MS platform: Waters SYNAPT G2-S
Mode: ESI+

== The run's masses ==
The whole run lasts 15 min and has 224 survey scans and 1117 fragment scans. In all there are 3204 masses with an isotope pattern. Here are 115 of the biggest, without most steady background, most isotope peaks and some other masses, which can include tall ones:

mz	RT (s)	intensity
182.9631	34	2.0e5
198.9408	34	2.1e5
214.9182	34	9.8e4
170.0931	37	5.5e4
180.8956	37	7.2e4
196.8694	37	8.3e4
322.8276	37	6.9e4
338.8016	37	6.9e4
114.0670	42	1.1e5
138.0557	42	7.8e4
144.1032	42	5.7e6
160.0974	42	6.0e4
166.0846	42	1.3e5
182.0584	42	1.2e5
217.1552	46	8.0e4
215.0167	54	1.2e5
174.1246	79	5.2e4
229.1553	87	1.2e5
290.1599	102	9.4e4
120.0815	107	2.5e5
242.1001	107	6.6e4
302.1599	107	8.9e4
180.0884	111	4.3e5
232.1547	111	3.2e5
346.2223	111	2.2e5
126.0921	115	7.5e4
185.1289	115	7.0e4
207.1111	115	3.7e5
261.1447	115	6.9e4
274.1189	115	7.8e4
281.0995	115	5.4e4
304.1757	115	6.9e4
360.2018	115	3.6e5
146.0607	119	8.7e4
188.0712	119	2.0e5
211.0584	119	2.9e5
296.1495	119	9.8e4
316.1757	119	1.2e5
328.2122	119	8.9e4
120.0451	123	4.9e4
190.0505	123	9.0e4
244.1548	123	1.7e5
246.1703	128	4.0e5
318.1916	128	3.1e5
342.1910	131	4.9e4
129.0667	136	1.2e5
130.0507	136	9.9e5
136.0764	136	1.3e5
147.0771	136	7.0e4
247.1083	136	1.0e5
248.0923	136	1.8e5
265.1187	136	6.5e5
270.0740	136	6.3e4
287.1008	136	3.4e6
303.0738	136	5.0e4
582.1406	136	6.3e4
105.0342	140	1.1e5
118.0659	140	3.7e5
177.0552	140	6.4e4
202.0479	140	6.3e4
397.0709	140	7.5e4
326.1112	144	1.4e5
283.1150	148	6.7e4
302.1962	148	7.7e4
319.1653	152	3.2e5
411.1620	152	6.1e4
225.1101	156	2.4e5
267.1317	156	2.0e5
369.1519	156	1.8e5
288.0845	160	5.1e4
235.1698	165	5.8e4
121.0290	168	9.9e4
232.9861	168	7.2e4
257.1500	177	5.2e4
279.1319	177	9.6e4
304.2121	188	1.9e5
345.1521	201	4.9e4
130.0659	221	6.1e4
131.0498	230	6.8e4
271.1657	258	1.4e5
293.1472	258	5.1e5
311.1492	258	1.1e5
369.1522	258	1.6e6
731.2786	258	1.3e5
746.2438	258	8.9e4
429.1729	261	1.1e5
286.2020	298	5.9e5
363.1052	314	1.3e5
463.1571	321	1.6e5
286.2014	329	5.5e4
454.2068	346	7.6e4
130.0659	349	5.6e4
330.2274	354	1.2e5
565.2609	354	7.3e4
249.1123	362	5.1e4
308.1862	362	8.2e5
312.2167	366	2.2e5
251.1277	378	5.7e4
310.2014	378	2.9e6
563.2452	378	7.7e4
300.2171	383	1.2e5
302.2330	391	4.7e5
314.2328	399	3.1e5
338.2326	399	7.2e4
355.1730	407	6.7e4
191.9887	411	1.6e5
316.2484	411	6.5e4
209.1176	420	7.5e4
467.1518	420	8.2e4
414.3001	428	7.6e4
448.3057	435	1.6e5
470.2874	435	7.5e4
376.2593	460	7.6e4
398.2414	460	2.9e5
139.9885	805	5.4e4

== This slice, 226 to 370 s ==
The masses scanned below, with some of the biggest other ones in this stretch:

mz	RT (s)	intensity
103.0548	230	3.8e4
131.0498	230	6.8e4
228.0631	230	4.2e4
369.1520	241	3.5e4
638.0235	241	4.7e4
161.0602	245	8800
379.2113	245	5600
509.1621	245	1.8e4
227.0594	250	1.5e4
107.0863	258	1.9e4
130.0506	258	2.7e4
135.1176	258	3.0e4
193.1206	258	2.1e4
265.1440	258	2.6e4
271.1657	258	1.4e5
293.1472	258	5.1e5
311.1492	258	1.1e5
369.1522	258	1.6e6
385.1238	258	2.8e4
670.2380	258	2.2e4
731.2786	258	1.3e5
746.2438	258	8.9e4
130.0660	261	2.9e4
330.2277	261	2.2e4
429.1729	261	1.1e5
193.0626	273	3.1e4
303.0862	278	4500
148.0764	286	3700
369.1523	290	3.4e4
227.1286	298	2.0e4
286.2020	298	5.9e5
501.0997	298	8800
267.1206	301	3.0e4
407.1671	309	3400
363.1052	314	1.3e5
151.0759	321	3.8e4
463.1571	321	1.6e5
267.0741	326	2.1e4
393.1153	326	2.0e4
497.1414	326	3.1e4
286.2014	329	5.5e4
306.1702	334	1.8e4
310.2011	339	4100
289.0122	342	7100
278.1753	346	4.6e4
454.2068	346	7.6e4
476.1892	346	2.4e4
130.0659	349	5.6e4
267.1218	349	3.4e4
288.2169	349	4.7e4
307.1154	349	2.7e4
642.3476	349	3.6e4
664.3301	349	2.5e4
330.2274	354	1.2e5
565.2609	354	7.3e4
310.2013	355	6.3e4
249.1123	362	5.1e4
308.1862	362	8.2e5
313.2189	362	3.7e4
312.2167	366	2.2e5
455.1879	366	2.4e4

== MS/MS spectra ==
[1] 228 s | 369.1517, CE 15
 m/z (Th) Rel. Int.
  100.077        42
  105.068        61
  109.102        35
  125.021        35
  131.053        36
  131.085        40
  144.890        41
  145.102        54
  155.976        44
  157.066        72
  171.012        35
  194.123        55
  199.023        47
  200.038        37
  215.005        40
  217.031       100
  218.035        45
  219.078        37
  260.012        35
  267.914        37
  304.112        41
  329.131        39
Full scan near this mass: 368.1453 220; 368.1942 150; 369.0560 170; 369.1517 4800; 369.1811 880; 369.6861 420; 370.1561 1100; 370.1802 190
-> Tentative composition C16H26NaO8+. This scan alone may not settle the call. Much of the strong signal is not assigned to this ion.

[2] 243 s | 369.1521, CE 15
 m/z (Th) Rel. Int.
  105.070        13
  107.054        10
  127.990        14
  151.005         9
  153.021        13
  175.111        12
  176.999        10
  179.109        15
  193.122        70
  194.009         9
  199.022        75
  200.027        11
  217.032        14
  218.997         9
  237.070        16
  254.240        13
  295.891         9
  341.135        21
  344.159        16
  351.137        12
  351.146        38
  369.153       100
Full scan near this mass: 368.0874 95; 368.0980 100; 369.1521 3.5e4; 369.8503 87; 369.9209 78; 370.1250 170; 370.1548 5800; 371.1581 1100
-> Tentative composition C16H26NaO8+. This scan alone may not settle the call.

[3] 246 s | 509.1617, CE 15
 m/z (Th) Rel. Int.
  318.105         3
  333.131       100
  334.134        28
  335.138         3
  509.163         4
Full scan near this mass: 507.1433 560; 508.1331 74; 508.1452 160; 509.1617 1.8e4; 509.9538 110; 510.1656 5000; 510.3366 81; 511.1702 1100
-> Tentative composition C22H30NaO12+.
Peak assignments:
  333.131 C16H22NaO6+
  509.163 C22H30NaO12+ precursor

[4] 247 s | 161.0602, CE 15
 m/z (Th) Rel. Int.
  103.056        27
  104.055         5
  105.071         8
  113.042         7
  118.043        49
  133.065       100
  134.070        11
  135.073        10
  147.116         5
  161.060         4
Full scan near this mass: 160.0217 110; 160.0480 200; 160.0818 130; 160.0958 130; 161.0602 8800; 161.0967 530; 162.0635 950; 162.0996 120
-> Ion C10H9O2+, likely [M+H]+ of C10H8O2; structure open. This scan alone may not settle the call.
Structure candidates for C10H8O2 [M+H]+, most likely first:
  3H-isochromene-6-carbaldehyde, O=Cc1ccc2c(c1)=CCOC=2 5%
  4-Methylcoumarin, Cc1cc(=O)oc2ccccc12 3%
  6-methylcyclopenta[c]pyran-7-carbaldehyde, Cc1cc2ccocc-2c1C=O 3%
  something else 89%
Peak assignments:
  103.056 C8H7+
  105.071 C8H9+
  133.065 C9H9O+
  161.060 C10H9O2+ precursor

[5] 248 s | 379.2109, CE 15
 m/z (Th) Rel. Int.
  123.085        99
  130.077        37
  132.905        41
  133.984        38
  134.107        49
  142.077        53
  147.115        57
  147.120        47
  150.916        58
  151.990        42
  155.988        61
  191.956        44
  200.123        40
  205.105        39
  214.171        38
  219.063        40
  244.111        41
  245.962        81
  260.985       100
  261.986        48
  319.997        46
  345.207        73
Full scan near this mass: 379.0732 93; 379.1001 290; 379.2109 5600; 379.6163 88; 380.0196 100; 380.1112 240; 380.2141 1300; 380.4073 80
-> Tentative composition C21H31O6+. This scan alone may not settle the call. Much of the strong signal is not assigned to this ion.

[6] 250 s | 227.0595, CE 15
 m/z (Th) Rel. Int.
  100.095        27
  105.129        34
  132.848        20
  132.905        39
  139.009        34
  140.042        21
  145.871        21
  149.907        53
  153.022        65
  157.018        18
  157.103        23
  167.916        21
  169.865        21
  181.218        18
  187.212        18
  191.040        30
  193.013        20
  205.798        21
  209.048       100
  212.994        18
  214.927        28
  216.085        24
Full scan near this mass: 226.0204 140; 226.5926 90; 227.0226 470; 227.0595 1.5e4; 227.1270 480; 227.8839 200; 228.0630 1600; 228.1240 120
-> [M+H]+ of C8H10N4O2S; best candidate, uncertain: OCC(O)CSc1ncnc2[nH]cnc12. Much of the strong signal is not assigned to this ion.

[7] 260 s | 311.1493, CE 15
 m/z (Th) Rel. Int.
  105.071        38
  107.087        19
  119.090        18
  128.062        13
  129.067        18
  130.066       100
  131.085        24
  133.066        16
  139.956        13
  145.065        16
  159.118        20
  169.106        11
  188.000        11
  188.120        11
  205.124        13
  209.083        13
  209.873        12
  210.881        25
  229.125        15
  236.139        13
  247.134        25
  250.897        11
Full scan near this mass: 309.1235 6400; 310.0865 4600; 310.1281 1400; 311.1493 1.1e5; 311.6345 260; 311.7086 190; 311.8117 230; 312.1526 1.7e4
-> Tentative composition C16H23O6+.

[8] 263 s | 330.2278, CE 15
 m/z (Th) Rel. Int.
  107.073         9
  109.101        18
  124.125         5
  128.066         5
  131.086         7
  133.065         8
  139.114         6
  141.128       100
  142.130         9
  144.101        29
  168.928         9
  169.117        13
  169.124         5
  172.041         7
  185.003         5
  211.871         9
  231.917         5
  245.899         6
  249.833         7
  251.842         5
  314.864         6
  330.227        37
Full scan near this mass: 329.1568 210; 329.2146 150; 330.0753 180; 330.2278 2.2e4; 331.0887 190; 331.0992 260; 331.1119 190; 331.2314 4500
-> Tentative composition C17H32NO5+.
Peak assignments:
  109.101 C8H13+
  131.086 C10H11+
  133.065 C9H9O+
  141.128 C9H17O+
  144.101 C7H14NO2+
  330.227 C17H32NO5+ precursor

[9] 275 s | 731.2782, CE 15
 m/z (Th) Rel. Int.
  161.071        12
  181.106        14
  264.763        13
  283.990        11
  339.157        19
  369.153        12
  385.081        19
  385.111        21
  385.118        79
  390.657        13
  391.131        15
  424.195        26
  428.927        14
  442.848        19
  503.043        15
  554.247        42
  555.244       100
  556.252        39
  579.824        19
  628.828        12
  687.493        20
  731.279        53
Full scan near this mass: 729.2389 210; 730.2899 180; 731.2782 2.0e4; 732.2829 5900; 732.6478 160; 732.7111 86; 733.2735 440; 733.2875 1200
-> Losses from the precursor: C6H8O6 to 555.244. Formula candidates: C39H43N2O12+ 0.12. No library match.

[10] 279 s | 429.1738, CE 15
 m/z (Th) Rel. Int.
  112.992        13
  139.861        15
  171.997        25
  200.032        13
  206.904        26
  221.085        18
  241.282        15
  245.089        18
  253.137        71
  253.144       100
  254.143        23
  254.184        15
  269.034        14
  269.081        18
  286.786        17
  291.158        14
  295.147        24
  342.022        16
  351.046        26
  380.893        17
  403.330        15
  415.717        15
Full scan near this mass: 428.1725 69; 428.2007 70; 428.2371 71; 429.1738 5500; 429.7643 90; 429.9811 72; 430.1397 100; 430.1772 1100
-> Composition C18H30NaO10+; not identified further. This scan alone may not settle the call. Much of the strong signal is not assigned to this ion.

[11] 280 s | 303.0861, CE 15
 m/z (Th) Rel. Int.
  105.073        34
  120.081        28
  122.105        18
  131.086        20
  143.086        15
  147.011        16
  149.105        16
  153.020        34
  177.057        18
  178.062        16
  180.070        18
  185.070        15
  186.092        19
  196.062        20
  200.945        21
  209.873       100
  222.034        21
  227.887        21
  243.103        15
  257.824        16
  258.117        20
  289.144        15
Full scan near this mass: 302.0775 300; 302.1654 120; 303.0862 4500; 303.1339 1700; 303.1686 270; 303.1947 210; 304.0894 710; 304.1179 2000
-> Low-mass fragments fit 143.086 C11H11+, 131.086 C10H11+, 120.081 C8H10N+. Commonly read as 120.081 (phenylalanine immonium), though other structures fit. Formula: undetermined. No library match.

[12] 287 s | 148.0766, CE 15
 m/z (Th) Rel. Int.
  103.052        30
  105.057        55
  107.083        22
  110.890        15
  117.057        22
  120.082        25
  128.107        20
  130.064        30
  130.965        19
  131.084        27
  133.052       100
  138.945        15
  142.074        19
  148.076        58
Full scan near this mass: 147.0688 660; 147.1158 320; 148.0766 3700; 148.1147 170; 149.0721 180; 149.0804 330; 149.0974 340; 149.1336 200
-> Tentative composition C9H10NO+.
Peak assignments:
  120.082 C8H10N+
  130.064 C9H8N+
  148.076 C9H10NO+ precursor

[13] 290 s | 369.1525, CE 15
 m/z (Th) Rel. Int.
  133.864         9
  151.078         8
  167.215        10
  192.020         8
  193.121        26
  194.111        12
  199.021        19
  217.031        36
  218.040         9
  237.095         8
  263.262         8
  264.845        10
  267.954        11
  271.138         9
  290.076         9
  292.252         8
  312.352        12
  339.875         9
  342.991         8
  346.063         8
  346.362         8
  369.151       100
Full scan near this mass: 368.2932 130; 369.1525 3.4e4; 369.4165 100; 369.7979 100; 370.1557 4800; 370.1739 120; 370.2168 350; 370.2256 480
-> Tentative composition C16H26NaO8+. This scan alone may not settle the call.

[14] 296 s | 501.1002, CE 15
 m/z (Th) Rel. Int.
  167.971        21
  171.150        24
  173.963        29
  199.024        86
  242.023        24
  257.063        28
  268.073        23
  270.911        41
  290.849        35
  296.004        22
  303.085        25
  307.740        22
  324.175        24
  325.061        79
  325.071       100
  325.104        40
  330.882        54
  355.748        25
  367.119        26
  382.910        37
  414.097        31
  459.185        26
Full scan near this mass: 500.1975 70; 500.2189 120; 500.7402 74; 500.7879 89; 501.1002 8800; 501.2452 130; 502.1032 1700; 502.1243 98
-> Tentative composition C22H22NaO12+. Much of the strong signal is not assigned to this ion.

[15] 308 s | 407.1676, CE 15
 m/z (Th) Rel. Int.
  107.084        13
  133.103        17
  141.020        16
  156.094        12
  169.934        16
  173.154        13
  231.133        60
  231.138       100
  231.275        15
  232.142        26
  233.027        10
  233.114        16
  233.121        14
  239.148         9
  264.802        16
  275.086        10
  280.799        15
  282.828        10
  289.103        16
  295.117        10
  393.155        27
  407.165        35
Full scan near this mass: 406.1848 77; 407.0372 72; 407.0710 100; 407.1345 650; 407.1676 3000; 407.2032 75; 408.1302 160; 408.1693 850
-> Tentative composition C19H28NaO8+. The call may need more than this one scan.
Peak assignments:
  141.020 C6H5O4+
  173.154 C10H21O2+
  231.138 C15H19O2+
  233.027 C6H10NaO8+
  233.114 C12H18NaO3+
  239.148 C10H23O6+
  289.103 C14H18NaO5+
  393.155 C18H26NaO8+
  407.165 C19H28NaO8+ precursor

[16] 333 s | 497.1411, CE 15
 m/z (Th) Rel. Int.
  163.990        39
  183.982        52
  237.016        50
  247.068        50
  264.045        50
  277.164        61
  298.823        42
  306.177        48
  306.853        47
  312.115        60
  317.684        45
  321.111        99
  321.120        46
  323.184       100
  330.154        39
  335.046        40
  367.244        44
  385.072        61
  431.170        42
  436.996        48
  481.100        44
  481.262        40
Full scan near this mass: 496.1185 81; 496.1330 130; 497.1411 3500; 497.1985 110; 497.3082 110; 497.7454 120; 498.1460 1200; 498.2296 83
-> Tentative composition C24H26NaO10+. This scan alone may not settle the call. Much of the strong signal is not assigned to this ion.

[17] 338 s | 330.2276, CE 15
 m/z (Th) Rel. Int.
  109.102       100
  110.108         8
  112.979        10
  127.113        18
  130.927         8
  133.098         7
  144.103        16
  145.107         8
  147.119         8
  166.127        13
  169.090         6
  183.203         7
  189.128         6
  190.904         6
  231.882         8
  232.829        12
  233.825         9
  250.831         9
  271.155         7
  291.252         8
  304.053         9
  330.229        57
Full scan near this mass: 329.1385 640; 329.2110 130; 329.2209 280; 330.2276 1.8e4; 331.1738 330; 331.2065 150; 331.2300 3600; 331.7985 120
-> Tentative composition C17H32NO5+. This scan alone may not settle the call.
Peak assignments:
  109.102 C8H13+
  127.113 C8H15O+
  144.103 C7H14NO2+
  271.155 C14H23O5+
  330.229 C17H32NO5+ precursor

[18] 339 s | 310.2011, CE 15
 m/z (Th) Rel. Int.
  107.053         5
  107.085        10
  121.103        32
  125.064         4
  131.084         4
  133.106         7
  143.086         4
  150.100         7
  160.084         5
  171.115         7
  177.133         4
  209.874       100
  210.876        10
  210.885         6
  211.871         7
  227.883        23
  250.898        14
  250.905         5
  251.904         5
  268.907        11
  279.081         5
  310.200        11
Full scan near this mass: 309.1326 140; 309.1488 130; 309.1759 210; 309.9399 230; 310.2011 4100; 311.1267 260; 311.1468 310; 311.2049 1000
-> Tentative composition C17H28NO4+. Much of the strong signal is not assigned to this ion.

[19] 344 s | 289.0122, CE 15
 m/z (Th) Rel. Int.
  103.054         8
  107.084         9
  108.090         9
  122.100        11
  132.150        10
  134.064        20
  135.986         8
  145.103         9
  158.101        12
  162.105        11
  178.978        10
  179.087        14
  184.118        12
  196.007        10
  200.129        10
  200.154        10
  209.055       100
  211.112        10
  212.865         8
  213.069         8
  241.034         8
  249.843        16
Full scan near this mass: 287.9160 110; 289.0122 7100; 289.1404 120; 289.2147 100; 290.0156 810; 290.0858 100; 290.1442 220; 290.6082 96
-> Losses from the precursor: SO3 to 209.055. Low-mass fragments fit 103.054 C8H7+. Formula: undetermined. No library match.

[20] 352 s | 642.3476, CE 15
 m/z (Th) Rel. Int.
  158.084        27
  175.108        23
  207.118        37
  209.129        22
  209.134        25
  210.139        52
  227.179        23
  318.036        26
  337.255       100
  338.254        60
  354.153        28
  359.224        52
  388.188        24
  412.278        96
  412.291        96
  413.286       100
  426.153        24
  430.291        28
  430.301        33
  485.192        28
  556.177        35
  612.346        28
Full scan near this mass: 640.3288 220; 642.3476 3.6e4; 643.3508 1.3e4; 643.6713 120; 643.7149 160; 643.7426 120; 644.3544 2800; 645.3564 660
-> Tentative composition C32H52NO12+.
Structure candidates for C32H51NO12 [M+H]+, most likely first:
  CC(CCC(=O)NCC(=O)O)C1CCC2C3C(O)CC4CC(OC5OC(C(=O)O)C(O)C(O)C5O)CCC4(C)C3CC(O)C12C 15%
  CC(CCC(=O)NCC(=O)O)C1CCC2C3CCC4CC(OC5OC(C(=O)O)C(O)C(O)C5O)CC(O)C4(C)C3CC(O)C12C 10%
  something else 75%
Peak assignments:
  207.118 C16H15+
  209.134 C16H17+
  227.179 C17H23+
  337.255 C24H33O+
  338.254 C16H36NO6+
  359.224 C22H31O4+
  412.291 C19H42NO8+
  413.286 C30H37O+

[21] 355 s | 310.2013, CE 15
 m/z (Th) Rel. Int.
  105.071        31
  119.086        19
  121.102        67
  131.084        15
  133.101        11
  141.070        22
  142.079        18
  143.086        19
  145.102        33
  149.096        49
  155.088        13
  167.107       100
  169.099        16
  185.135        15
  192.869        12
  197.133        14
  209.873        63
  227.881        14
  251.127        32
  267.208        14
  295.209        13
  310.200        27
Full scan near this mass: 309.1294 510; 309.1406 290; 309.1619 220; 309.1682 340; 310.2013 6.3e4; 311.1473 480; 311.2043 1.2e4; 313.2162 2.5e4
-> Tentative composition C17H28NO4+. This scan alone may not settle the call.
Peak assignments:
  105.071 C8H9+
  119.086 C9H11+
  121.102 C9H13+
  133.101 C10H13+
  141.070 C11H9+
  143.086 C11H11+
  145.102 C11H13+
  149.096 C10H13O+
  167.107 C10H15O2+
  197.133 C15H17+
  251.127 C14H19O4+
  310.200 C17H28NO4+ precursor

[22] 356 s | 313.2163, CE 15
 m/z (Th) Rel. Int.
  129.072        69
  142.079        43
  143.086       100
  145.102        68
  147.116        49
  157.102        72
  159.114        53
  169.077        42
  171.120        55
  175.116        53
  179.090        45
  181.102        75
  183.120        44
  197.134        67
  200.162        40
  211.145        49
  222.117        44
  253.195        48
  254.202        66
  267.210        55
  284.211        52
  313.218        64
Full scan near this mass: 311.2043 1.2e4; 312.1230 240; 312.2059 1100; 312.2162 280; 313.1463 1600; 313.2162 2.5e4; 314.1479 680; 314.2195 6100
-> Composition C21H29O2+; not identified further. Much of the strong signal is not assigned to this ion.

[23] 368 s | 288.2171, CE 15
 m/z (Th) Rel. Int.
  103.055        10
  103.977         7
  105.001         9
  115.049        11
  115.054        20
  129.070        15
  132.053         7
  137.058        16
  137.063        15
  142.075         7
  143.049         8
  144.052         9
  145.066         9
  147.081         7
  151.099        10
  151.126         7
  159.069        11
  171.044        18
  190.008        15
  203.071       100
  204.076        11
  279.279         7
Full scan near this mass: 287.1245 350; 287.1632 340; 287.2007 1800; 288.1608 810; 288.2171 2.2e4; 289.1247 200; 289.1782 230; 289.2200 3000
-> Tentative composition C15H30NO4+. This scan alone may not settle the call. Much of the strong signal is not assigned to this ion.

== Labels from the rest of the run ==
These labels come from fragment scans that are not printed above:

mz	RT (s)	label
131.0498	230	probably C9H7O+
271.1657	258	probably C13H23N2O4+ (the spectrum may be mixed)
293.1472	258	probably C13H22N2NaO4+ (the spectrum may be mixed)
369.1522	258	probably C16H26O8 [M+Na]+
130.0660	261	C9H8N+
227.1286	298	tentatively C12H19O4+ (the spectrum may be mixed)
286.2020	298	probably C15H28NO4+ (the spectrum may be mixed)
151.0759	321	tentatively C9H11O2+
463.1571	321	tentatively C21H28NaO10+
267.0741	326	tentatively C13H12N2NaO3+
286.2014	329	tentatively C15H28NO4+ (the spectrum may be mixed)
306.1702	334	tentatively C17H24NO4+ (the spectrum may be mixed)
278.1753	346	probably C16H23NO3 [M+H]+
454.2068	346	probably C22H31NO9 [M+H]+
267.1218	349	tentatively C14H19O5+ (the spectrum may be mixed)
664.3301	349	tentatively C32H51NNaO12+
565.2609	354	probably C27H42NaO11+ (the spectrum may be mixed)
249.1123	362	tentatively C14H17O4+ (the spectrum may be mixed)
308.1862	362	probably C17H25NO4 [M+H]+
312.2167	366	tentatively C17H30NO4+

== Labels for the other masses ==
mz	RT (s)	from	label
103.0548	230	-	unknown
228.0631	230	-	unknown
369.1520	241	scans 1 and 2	tentatively C16H26NaO8+ (the spectrum may be mixed)
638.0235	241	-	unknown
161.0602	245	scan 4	probably C10H8O2 [M+H]+
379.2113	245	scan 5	tentatively C21H31O6+ (the spectrum may be mixed)
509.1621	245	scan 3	tentatively C22H30NaO12+
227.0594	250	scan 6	tentatively OCC(O)CSc1ncnc2[nH]cnc12, C8H10N4O2S [M+H]+ (the spectrum may be mixed)
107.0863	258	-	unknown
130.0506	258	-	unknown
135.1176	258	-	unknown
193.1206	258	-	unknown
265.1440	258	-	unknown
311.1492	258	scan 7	tentatively C16H23O6+
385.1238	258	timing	probably [M+K]+ of the molecule that gives 369.1522 (C16H26O8)
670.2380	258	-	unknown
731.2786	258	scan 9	unknown
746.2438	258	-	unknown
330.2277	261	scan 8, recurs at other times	tentatively C17H32NO5+ (perhaps background, or a peak's tail)
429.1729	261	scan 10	probably C18H30NaO10+ (the spectrum may be mixed)
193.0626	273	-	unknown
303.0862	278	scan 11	unknown
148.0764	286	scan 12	tentatively C9H10NO+
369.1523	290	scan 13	tentatively C16H26NaO8+
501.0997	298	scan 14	tentatively C22H22NaO12+ (the spectrum may be mixed)
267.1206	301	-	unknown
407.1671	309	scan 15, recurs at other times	tentatively C19H28NaO8+ (perhaps background, or a peak's tail)
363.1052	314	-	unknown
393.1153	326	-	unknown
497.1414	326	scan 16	tentatively C24H26NaO10+ (the spectrum may be mixed)
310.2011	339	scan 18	tentatively C17H28NO4+ (the spectrum may be mixed)
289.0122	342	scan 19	unknown
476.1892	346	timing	probably [M+Na]+ of the molecule that gives 454.2068 (C22H31NO9)
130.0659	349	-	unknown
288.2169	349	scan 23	tentatively C15H30NO4+ (the spectrum may be mixed)
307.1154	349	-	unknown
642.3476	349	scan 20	tentatively C32H52NO12+
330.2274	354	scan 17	tentatively C17H32NO5+
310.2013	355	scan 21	tentatively C17H28NO4+
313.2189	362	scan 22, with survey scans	probably an isotope peak of 312.2167, and not the ion that its scan alone suggests
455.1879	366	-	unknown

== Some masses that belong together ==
- At 258 s, 2 masses probably come from one molecule, C16H26O8: 369.1522 [M+Na]+ and 385.1238 [M+K]+.
- At 346 s, 2 masses probably come from one molecule, C22H31NO9: 454.2068 [M+H]+ and 476.1892 [M+Na]+.